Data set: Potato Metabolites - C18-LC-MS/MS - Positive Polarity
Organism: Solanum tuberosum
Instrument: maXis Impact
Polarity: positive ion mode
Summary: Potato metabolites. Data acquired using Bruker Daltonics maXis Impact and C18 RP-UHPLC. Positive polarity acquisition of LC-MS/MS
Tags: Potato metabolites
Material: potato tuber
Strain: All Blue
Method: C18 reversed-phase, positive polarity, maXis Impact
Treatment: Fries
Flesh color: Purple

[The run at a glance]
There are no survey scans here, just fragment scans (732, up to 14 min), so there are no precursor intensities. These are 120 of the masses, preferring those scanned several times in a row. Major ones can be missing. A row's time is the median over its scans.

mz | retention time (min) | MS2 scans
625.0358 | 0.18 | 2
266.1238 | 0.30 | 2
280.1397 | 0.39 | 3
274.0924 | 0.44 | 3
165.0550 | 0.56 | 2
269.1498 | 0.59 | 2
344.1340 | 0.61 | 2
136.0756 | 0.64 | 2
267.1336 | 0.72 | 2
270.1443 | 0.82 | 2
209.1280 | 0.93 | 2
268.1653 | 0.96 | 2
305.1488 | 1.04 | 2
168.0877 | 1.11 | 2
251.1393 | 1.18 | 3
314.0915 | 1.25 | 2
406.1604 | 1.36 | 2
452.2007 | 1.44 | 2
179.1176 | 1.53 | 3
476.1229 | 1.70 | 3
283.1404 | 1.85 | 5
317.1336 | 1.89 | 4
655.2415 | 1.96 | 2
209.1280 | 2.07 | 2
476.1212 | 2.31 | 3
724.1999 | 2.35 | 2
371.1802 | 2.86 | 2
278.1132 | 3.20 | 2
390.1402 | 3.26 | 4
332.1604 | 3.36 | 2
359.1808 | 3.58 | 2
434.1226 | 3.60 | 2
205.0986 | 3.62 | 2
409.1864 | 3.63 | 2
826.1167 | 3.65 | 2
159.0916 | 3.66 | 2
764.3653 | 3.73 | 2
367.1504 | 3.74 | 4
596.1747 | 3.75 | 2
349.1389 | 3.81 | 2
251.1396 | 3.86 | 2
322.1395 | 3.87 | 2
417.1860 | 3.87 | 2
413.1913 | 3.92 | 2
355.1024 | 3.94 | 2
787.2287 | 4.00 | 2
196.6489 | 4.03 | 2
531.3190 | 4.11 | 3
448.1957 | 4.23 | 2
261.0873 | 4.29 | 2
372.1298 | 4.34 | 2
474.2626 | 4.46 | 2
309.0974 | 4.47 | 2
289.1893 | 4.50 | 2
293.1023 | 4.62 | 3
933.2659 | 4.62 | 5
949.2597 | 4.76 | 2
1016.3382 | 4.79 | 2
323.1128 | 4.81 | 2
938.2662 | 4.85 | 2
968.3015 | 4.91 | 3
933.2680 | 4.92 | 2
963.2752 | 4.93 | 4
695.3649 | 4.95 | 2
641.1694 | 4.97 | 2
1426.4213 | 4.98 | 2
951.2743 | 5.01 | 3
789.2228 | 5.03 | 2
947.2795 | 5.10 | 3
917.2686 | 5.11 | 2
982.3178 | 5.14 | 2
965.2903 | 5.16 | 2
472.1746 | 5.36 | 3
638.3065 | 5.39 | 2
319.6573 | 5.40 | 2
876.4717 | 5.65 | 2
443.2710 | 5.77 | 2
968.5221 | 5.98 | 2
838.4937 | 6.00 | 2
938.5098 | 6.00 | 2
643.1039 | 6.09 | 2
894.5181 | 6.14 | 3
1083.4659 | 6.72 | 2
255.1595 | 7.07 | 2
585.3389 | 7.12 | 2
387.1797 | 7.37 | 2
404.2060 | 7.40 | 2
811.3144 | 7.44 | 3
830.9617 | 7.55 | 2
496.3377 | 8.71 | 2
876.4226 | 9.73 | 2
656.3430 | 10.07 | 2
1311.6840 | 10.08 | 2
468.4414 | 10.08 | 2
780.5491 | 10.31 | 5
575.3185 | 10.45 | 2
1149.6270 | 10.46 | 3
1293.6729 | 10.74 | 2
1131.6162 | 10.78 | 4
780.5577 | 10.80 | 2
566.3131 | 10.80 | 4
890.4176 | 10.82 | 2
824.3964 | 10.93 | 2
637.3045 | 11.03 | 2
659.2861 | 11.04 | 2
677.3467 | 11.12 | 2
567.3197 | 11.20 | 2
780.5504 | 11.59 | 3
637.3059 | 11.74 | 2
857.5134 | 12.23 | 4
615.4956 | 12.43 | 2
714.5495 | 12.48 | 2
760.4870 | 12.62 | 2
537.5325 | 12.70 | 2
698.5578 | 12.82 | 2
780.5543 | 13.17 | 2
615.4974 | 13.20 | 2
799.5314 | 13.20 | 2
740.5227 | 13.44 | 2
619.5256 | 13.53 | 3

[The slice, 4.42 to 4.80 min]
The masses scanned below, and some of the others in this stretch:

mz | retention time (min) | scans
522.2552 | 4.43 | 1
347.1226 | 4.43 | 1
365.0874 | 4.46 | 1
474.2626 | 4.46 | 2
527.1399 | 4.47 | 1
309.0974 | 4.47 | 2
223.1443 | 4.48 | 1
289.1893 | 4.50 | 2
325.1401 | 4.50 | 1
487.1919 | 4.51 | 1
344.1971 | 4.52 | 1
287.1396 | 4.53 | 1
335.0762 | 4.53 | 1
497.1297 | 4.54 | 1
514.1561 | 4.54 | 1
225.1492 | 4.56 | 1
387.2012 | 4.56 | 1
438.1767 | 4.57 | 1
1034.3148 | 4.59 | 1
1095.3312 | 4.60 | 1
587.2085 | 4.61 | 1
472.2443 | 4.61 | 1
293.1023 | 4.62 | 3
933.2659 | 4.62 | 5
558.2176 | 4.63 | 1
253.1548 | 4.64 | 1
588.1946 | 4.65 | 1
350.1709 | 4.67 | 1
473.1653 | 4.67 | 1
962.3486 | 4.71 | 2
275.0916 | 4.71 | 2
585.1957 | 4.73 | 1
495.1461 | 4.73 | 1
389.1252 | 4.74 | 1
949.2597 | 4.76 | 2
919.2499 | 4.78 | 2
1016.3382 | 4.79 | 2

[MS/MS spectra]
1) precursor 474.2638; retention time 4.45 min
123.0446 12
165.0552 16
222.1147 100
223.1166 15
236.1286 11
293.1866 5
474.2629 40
[M+H]+ of C25H35N3O6, probably Di-dihydrocaffeoyl spermidine, O=C(CCc1ccc(O)c(O)c1)NCCCCNCCCNC(=O)CCc1ccc(O)c(O)c1. Likely class: Phenols.
Assigned peaks: 474.2629 C25H36N3O6+ precursor; 236.1286 C13H18NO3+ (*CCCCNC(=O)CCc1ccc(O)c(O)c1); 165.0552 C9H9O3+ (*C(=O)CCc1ccc(O)c(O)c1); 123.0446 C7H7O2+ (*Cc1ccc(O)c(O)c1)
Structure candidates for C25H35N3O6 [M+H]+, most likely first: Di-dihydrocaffeoyl spermidine, O=C(CCc1ccc(O)c(O)c1)NCCCCNCCCNC(=O)CCc1ccc(O)c(O)c1 (0.81); NCCCCN(CCCNC(=O)CCc1ccc(O)c(O)c1)C(=O)CCc1ccc(O)c(O)c1 (0.06); NCCCNCCCCN(C(=O)CCc1ccc(O)c(O)c1)C(=O)CCc1ccc(O)c(O)c1 (0.03); NCCCN(CCCCNC(=O)CCc1ccc(O)c(O)c1)C(=O)CCc1ccc(O)c(O)c1 (0.03); something else (0.07)

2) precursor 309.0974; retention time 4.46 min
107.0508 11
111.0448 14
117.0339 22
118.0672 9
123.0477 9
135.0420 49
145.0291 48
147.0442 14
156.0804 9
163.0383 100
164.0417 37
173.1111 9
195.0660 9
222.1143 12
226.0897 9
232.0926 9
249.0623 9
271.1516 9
Likely formula C15H16O7 ([M+H]+, ion C15H17O7+).
Assigned peaks: 195.0660 C10H11O4+; 163.0383 C9H7O3+; 147.0442 C9H7O2+; 145.0291 C9H5O2+; 117.0339 C8H5O+; 111.0448 C6H7O2+
Structure candidates for C15H16O7 [M+H]+, most likely first: O=C(C=Cc1ccc(O)c(O)c1)OC1CC(O)=CC(O)C1O (0.31); C=CC(=O)OCC(O)COC(=O)C=Cc1ccc(O)c(O)c1 (0.04); something else (0.65)

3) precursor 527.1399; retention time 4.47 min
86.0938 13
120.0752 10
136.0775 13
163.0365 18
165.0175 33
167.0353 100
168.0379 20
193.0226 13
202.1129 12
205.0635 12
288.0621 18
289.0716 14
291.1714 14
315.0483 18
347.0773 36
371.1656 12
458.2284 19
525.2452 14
Likely formula C23H26O14 ([M+H]+, ion C23H27O14+). This scan alone may not settle the call.
Assigned peaks: 347.0773 C17H15O8+; 315.0483 C16H11O7+; 289.0716 C15H13O6+; 205.0635 C15H9O+; 167.0353 C8H7O4+; 165.0175 C8H5O4+

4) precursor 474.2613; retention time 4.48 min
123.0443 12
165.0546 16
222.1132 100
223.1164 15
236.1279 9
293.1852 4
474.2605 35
[M+H]+ of C25H35N3O6, probably Di-dihydrocaffeoyl spermidine, O=C(CCc1ccc(O)c(O)c1)NCCCCNCCCNC(=O)CCc1ccc(O)c(O)c1. Likely class: Phenols.
Assigned peaks: 474.2605 C25H36N3O6+ precursor; 293.1852 C16H25N2O3+; 236.1279 C13H18NO3+ (*CCCCNC(=O)CCc1ccc(O)c(O)c1); 222.1132 C12H16NO3+ (*CCCNC(=O)CCc1ccc(O)c(O)c1); 165.0546 C9H9O3+ (*C(=O)CCc1ccc(O)c(O)c1); 123.0443 C7H7O2+ (*Cc1ccc(O)c(O)c1)
Structure candidates for C25H35N3O6 [M+H]+, most likely first: Di-dihydrocaffeoyl spermidine, O=C(CCc1ccc(O)c(O)c1)NCCCCNCCCNC(=O)CCc1ccc(O)c(O)c1 (0.80); NCCCCN(CCCNC(=O)CCc1ccc(O)c(O)c1)C(=O)CCc1ccc(O)c(O)c1 (0.06); NCCCNCCCCN(C(=O)CCc1ccc(O)c(O)c1)C(=O)CCc1ccc(O)c(O)c1 (0.03); NCCCN(CCCCNC(=O)CCc1ccc(O)c(O)c1)C(=O)CCc1ccc(O)c(O)c1 (0.03); something else (0.08)

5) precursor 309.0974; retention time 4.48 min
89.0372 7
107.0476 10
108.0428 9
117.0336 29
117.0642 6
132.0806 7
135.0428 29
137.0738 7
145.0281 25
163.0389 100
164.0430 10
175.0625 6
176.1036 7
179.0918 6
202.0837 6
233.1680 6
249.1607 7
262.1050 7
Best ion formula, uncertain: C15H17O7+.
Assigned peaks: 163.0389 C9H7O3+; 145.0281 C9H5O2+; 135.0428 C8H7O2+; 117.0336 C8H5O+; 107.0476 C7H7O+; 89.0372 C7H5+

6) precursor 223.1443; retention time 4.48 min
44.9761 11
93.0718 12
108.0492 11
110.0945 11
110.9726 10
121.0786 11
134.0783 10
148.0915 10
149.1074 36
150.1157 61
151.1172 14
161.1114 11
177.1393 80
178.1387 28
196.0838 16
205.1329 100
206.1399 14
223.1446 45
Best ion formula, uncertain: C12H19N2O2+.
Assigned peaks: 223.1446 C12H19N2O2+ precursor; 205.1329 C12H17N2O+ (loss of H2O); 177.1393 C11H17N2+ (loss of CH2O2); 149.1074 C9H13N2+ (loss of C3H6O2)

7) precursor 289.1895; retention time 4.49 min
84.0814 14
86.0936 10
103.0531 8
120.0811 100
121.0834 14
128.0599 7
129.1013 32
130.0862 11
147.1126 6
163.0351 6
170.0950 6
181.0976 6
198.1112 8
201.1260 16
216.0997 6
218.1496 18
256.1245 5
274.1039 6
Candidate ion formulas, none certain: C17H25N2O2+ 0.15. Low-mass fragments fit 120.0811 C8H10N+, 84.0814 C5H10N+. Often a marker: 120.0811 (phenylalanine immonium); isomers are possible.

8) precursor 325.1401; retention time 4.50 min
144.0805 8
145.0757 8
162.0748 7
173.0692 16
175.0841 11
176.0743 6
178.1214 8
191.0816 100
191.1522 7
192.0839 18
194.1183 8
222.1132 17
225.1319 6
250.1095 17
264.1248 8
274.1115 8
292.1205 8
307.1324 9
Likely formula C15H20N2O6 ([M+H]+, ion C15H21N2O6+). This scan alone may not settle the call.
Assigned peaks: 264.1248 C14H18NO4+ (loss of CH3NO2); 250.1095 C13H16NO4+ (loss of C2H5NO2); 222.1132 C12H16NO3+; 194.1183 C11H16NO2+; 191.1522 C12H19N2+; 191.0816 C10H11N2O2+; 178.1214 C11H16NO+; 173.0692 C10H9N2O+; 162.0748 C6H12NO4+; 145.0757 C9H9N2+; 144.0805 C10H10N+
Structure candidates for C15H20N2O6 [M+H]+, most likely first: Quinoxalinedione + 2Methyl +, Cc1cc2[nH]c(=O)c(=O)n(CC(O)C(O)C(O)CO)c2cc1C (0.31); Cc1cc2[nH]c(=O)c(=O)n(C(O)C(O)C(O)CCO)c2cc1C (in silico) (0.06); something else (0.63)

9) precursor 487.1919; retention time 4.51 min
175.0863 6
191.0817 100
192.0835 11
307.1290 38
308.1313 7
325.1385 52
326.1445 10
Likely formula C21H30N2O11 ([M+H]+, ion C21H31N2O11+).
Assigned peaks: 325.1385 C15H21N2O6+; 307.1290 C15H19N2O5+; 191.0817 C10H11N2O2+; 175.0863 C10H11N2O+

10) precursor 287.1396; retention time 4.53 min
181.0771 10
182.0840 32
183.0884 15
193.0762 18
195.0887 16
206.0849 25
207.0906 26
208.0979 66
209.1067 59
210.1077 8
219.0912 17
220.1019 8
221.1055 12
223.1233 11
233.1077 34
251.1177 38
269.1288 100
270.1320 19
Likely formula C16H18N2O3 ([M+H]+, ion C16H19N2O3+). Likely class: Harmala alkaloids.
Assigned peaks: 269.1288 C16H17N2O2+ (loss of H2O); 251.1177 C16H15N2O+ (loss of 2 H2O); 233.1077 C16H13N2+ (loss of 3 H2O); 223.1233 C15H15N2+ (loss of CH2O2 + H2O); 221.1055 C15H13N2+; 219.0912 C15H11N2+; 209.1067 C14H13N2+ (loss of C2H6O3); 208.0979 C11H14NO3+ (loss of C5H5N); 207.0906 C14H11N2+; 193.0762 C13H9N2+; 181.0771 C12H9N2+
Structure candidates for C16H18N2O3 [M+H]+, most likely first: 5-(9H-pyrido[3,4-b]indol-1-yl)pentane-1,2,5-triol, OCC(O)CCC(O)c1nccc2c1[nH]c1ccccc12 (in silico) (0.07); CC(C(O)CO)C(O)c1nccc2c1[nH]c1ccccc12 (in silico) (0.05); OCC(O)C(O)CCc1nccc2c1[nH]c1ccccc12 (in silico) (0.03); something else (0.85)

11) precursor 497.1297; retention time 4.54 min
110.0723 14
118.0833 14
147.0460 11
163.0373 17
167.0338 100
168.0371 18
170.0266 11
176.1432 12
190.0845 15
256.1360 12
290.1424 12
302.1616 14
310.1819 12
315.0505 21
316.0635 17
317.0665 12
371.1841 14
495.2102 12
Precursor loses C6H12O6 to 317.0665.

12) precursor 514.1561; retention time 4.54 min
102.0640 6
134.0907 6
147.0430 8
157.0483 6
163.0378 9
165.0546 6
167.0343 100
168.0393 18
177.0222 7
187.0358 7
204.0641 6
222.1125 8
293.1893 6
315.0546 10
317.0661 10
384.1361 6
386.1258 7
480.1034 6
Best ion formula, uncertain: C22H28NO13+.
Assigned peaks: 317.0661 C16H13O7+; 315.0546 C9H15O12+; 222.1125 C12H16NO3+; 204.0641 C11H10NO3+; 167.0343 C8H7O4+; 165.0546 C9H9O3+; 163.0378 C9H7O3+; 157.0483 C7H9O4+; 147.0430 C9H7O2+

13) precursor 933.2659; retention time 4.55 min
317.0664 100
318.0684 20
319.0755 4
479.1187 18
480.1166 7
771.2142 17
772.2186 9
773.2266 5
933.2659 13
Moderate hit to Petunidin-3-coumaroyl rutinoside-5-glucoside, COc1cc(-c2[o+]c3cc(O)cc(OC4OC(CO)C(O)C(O)C4O)c3cc2OC2OC(COC3OC(C)C(OC(=O)C=Cc4ccc(O)cc4)C(O)C3O)C(O)C(O)C2O)cc(O)c1O; C43H49O23 as [M]+. The formula is firmer than the structure. (Phenylpropanoids and polyketides / Flavonoids).
Assigned peaks: 933.2659 C43H49O23+ precursor; 771.2142 C37H39O18+; 317.0664 C16H13O7+

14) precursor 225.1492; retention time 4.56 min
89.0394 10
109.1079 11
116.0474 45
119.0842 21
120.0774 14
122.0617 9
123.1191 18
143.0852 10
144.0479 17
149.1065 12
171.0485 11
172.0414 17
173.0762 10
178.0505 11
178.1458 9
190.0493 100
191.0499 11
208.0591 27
Unassigned.

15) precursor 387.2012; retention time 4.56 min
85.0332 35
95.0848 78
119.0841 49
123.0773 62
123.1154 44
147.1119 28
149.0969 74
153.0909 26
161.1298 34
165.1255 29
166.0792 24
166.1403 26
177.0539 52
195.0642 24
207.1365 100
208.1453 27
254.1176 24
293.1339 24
Likely formula C19H30O8 ([M+H]+, ion C19H31O8+). Likely class: Fatty Acyls.
Assigned peaks: 207.1365 C13H19O2+; 195.0642 C10H11O4+; 177.0539 C10H9O3+; 165.1255 C11H17O+; 153.0909 C9H13O2+; 149.0969 C10H13O+; 123.1154 C9H15+; 119.0841 C9H11+; 95.0848 C7H11+
Structure candidates for C19H30O8 [M+H]+, most likely first: Macarangioside D, CC(C=CC1C(CO)=CC(=O)CC1(C)C)OC1OC(CO)C(O)C(O)C1O (0.14); CC1=CC(=O)CC(C)(C)C1=CC(O)C(C)OC1OC(CO)C(O)C(O)C1O (0.05); CC1=CC(=O)CC(C)(C)C1C=CC(CO)OC1OC(CO)C(O)C(O)C1O (0.05); CC1=C(C=CC(C)OC2OC(CO)C(O)C(O)C2O)C(C)(C)CC(=O)C1O (0.04); something else (0.72)

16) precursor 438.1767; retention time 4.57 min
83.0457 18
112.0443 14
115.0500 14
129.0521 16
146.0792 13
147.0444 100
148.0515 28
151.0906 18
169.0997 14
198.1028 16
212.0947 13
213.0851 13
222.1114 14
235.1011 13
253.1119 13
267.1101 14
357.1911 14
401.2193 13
Best ion formula, uncertain: C21H28NO9+.
Assigned peaks: 222.1114 C12H16NO3+; 169.0997 C13H13+; 147.0444 C9H7O2+

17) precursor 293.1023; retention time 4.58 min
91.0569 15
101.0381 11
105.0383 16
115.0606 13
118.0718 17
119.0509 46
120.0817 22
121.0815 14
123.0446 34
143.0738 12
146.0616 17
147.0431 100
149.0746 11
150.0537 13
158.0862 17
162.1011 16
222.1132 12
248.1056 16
Precursor loses C6H10O4 to 147.0431.

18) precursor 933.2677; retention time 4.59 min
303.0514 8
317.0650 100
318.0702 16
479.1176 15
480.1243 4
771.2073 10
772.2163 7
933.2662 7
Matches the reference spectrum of Petunidin-3-coumaroyl rutinoside-5-glucoside. Formula C43H49O23, ion [M]+, structure COc1cc(-c2[o+]c3cc(O)cc(OC4OC(CO)C(O)C(O)C4O)c3cc2OC2OC(COC3OC(C)C(OC(=O)C=Cc4ccc(O)cc4)C(O)C3O)C(O)C(O)C2O)cc(O)c1O. Regioisomers cannot be ruled out by MS2. (Phenylpropanoids and polyketides > Flavonoids).
Assigned peaks: 933.2662 C43H49O23+ precursor; 479.1176 C22H23O12+; 317.0650 C16H13O7+

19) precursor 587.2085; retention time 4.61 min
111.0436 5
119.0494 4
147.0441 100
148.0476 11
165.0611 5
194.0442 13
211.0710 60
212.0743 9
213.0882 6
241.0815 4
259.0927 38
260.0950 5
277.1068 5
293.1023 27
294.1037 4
Candidate ion formulas, none certain: C25H35N2O14+ 0.17.

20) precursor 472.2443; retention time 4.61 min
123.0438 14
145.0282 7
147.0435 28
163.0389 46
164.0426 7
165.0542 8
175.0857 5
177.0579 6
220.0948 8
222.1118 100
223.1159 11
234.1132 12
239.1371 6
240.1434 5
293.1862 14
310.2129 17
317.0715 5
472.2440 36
[M+H]+ of C25H33N3O6; best candidate, uncertain: O=C(C=Cc1ccc(O)c(O)c1)NCCCCNCCCNC(=O)CCc1ccc(O)c(O)c1. Likely class: Phenols.
Assigned peaks: 472.2440 C25H34N3O6+ precursor; 293.1862 C16H25N2O3+; 240.1434 C9H22NO6+; 239.1371 C12H19N2O3+; 234.1132 C13H16NO3+; 222.1118 C12H16NO3+; 175.0857 C10H11N2O+; 165.0542 C9H9O3+; 163.0389 C9H7O3+; 147.0435 C9H7O2+; 145.0282 C9H5O2+; 123.0438 C7H7O2+
Structure candidates for C25H33N3O6 [M+H]+, most likely first: O=C(C=Cc1ccc(O)c(O)c1)NCCCCNCCCNC(=O)CCc1ccc(O)c(O)c1 (0.58); something else (0.42)

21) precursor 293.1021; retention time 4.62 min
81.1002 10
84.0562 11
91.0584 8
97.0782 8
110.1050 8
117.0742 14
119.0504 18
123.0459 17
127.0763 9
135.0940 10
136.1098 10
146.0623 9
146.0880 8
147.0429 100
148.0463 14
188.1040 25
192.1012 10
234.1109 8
Best ion formula, uncertain: C15H17O6+. Possibly formed in the source.
Assigned peaks: 147.0429 C9H7O2+; 127.0763 C7H11O2+; 119.0504 C8H7O+

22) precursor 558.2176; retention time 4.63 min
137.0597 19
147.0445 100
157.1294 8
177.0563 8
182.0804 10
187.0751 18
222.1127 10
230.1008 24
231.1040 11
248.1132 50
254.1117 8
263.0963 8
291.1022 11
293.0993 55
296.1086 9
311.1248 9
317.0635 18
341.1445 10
Likely formula C25H35NO13 ([M+H]+, ion C25H36NO13+). This scan alone may not settle the call.
Assigned peaks: 341.1445 C13H25O10+; 296.1086 C21H14NO+; 293.0993 C15H17O6+; 291.1022 C19H15O3+; 248.1132 C10H18NO6+; 230.1008 C10H16NO5+; 222.1127 C12H16NO3+; 187.0751 C12H11O2+; 182.0804 C9H12NO3+; 147.0445 C9H7O2+; 137.0597 C8H9O2+

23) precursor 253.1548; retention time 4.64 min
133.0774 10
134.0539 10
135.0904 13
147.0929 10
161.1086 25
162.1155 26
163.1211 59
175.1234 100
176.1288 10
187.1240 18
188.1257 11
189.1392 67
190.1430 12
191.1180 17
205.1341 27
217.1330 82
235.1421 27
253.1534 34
Likely formula C13H20N2O3 ([M+H]+, ion C13H21N2O3+).
Assigned peaks: 253.1534 C13H21N2O3+ precursor; 235.1421 C13H19N2O2+ (loss of H2O); 217.1330 C13H17N2O+ (loss of 2 H2O); 205.1341 C12H17N2O+ (loss of CH4O2); 191.1180 C11H15N2O+ (loss of C2H6O2); 189.1392 C12H17N2+ (loss of CH2O2 + H2O); 187.1240 C12H15N2+; 175.1234 C11H15N2+ (loss of C2H6O3); 163.1211 C10H15N2+ (loss of C3H6O3); 161.1086 C10H13N2+ (loss of C3H8O3); 147.0929 C9H11N2+; 135.0904 C8H11N2+; 133.0774 C8H9N2+

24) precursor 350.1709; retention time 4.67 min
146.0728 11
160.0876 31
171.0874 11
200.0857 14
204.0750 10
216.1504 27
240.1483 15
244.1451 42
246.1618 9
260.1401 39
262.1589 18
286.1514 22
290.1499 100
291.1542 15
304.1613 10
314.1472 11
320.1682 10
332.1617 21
Likely formula C17H23N3O5 ([M+H]+, ion C17H24N3O5+).
Assigned peaks: 332.1617 C17H22N3O4+ (loss of H2O); 314.1472 C17H20N3O3+ (loss of 2 H2O); 290.1499 C15H20N3O3+ (loss of C2H4O2); 260.1401 C14H18N3O2+ (loss of C3H6O3); 244.1451 C14H18N3O+; 240.1483 C15H18N3+; 216.1504 C13H18N3+; 204.0750 C10H10N3O2+; 160.0876 C9H10N3+

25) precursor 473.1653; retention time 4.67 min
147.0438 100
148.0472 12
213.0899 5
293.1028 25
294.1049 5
Likely formula C21H28O12 ([M+H]+, ion C21H29O12+).
Assigned peaks: 293.1028 C15H17O6+; 213.0899 C14H13O2+; 147.0438 C9H7O2+
Structure candidates for C21H28O12 [M+H]+, most likely first: CC1OC(OCC2OC(O)C(O)C(O)C2O)C(O)C(O)C1OC(=O)C=Cc1ccc(O)cc1 (in silico) (0.10); CC1OC(OCC2OC(O)C(O)C(O)C2O)C(OC(=O)C=Cc2ccc(O)cc2)C(O)C1O (in silico) (0.05); something else (0.85)

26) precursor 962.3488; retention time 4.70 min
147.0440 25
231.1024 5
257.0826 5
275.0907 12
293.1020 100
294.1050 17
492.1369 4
Appears at about the same time as scan 25, and the two masses fit one molecule, C21H28O12, as [M+H]+ there and [2M+NH4]+ here. The ion is then C42H60NO24+.
Assigned peaks: 293.1020 C15H17O6+; 275.0907 C15H15O5+; 231.1024 C14H15O3+; 147.0440 C9H7O2+

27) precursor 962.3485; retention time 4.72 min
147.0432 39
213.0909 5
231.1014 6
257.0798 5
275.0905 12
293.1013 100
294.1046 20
Elutes with scan 25, and the two masses fit one molecule, C21H28O12, as [M+H]+ there and [2M+NH4]+ here. That would make the ion C42H60NO24+.
Assigned peaks: 293.1013 C15H17O6+; 275.0905 C15H15O5+; 257.0798 C15H13O4+; 231.1014 C14H15O3+; 213.0909 C14H13O2+; 147.0432 C9H7O2+

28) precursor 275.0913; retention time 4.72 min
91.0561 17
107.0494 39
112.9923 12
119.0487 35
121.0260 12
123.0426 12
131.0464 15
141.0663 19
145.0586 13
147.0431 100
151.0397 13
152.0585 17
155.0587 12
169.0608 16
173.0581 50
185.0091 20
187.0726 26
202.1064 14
Likely formula C15H14O5 ([M+H]+, ion C15H15O5+).
Assigned peaks: 173.0581 C11H9O2+; 151.0397 C8H7O3+; 147.0431 C9H7O2+; 123.0426 C7H7O2+; 119.0487 C8H7O+; 107.0494 C7H7O+

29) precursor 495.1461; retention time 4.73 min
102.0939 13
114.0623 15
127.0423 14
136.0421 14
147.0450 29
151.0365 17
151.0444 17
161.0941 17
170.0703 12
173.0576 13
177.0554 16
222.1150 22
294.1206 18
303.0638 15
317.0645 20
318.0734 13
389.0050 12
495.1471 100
Appears at about the same time as scan 25, and the two masses fit one molecule, C21H28O12, as [M+H]+ there and [M+Na]+ here. That would make the ion C21H28NaO12+.
Assigned peaks: 495.1471 C21H28NaO12+ precursor; 317.0645 C14H14NaO7+; 177.0554 C10H9O3+; 161.0941 C9H14NaO+; 151.0365 C6H8NaO3+; 147.0450 C9H7O2+

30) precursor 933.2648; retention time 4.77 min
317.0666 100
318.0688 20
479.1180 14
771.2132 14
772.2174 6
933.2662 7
C43H49O23, seen as [M]+. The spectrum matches Petunidin-3-coumaroyl rutinoside-5-glucoside, [o+]1c(-c2cc(O)c(O)c(OC)c2)c(OC2OC(COC3OC(C)C(OC(=O)C=Cc4ccc(O)cc4)C(O)C3O)C(O)C(O)C2O)cc2c(OC3OC(CO)C(O)C(O)C3O)cc(O)cc12 (MSI level 2). A positional isomer or stereoisomer could give the same spectrum. Belongs to Flavonoids.
Assigned peaks: 933.2662 C43H49O23+ precursor; 771.2132 C37H39O18+; 479.1180 C22H23O12+; 317.0666 C16H13O7+

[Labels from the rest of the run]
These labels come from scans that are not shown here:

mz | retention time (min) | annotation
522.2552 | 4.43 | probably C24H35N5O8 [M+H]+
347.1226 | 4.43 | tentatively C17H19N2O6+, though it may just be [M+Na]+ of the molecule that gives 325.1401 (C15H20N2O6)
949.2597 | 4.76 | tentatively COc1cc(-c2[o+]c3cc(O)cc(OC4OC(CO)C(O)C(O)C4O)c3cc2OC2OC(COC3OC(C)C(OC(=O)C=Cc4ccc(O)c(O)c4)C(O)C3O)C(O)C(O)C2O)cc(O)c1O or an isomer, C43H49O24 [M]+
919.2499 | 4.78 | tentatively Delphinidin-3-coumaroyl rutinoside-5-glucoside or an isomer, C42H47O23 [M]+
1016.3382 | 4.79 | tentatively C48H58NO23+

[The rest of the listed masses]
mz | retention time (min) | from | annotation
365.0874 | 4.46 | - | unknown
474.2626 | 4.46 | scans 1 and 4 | likely Di-dihydrocaffeoyl spermidine, C25H35N3O6 [M+H]+
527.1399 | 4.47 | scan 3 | probably C23H26O14 [M+H]+
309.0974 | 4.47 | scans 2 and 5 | probably C15H16O7 [M+H]+
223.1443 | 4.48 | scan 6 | tentatively C12H19N2O2+
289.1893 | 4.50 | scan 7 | unknown
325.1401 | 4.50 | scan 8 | probably C15H20N2O6 [M+H]+
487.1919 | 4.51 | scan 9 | probably C21H30N2O11 [M+H]+
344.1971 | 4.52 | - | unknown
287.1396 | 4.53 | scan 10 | probably C16H18N2O3 [M+H]+
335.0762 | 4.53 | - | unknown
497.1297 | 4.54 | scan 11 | unknown
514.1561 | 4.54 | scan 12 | tentatively C22H28NO13+
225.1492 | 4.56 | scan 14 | unknown
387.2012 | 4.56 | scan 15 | probably C19H30O8 [M+H]+
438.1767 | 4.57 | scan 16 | tentatively C21H28NO9+
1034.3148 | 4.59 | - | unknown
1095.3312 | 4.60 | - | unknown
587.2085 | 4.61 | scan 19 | unknown
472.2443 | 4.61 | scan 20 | tentatively O=C(C=Cc1ccc(O)c(O)c1)NCCCCNCCCNC(=O)CCc1ccc(O)c(O)c1, C25H33N3O6 [M+H]+
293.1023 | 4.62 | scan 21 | tentatively C15H17O6+
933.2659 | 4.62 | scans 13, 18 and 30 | putatively Petunidin-3-coumaroyl rutinoside-5-glucoside or an isomer, C43H49O23 [M]+
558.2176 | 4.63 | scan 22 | probably C25H35NO13 [M+H]+
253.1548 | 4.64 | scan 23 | probably C13H20N2O3 [M+H]+
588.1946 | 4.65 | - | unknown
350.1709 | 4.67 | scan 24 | probably C17H23N3O5 [M+H]+
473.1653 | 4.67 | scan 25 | probably C21H28O12 [M+H]+
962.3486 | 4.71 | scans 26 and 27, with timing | probably [2M+NH4]+ of the molecule that gives 473.1653 (C21H28O12)
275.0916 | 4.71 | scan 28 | probably C15H14O5 [M+H]+
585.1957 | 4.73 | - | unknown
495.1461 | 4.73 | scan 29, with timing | probably [M+Na]+ of the molecule that gives 473.1653 (C21H28O12)
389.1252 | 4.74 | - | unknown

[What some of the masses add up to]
- At 4.67 min, 3 masses probably come from one molecule, C21H28O12: 473.1653 [M+H]+, 495.1461 [M+Na]+ and 962.3486 [2M+NH4]+.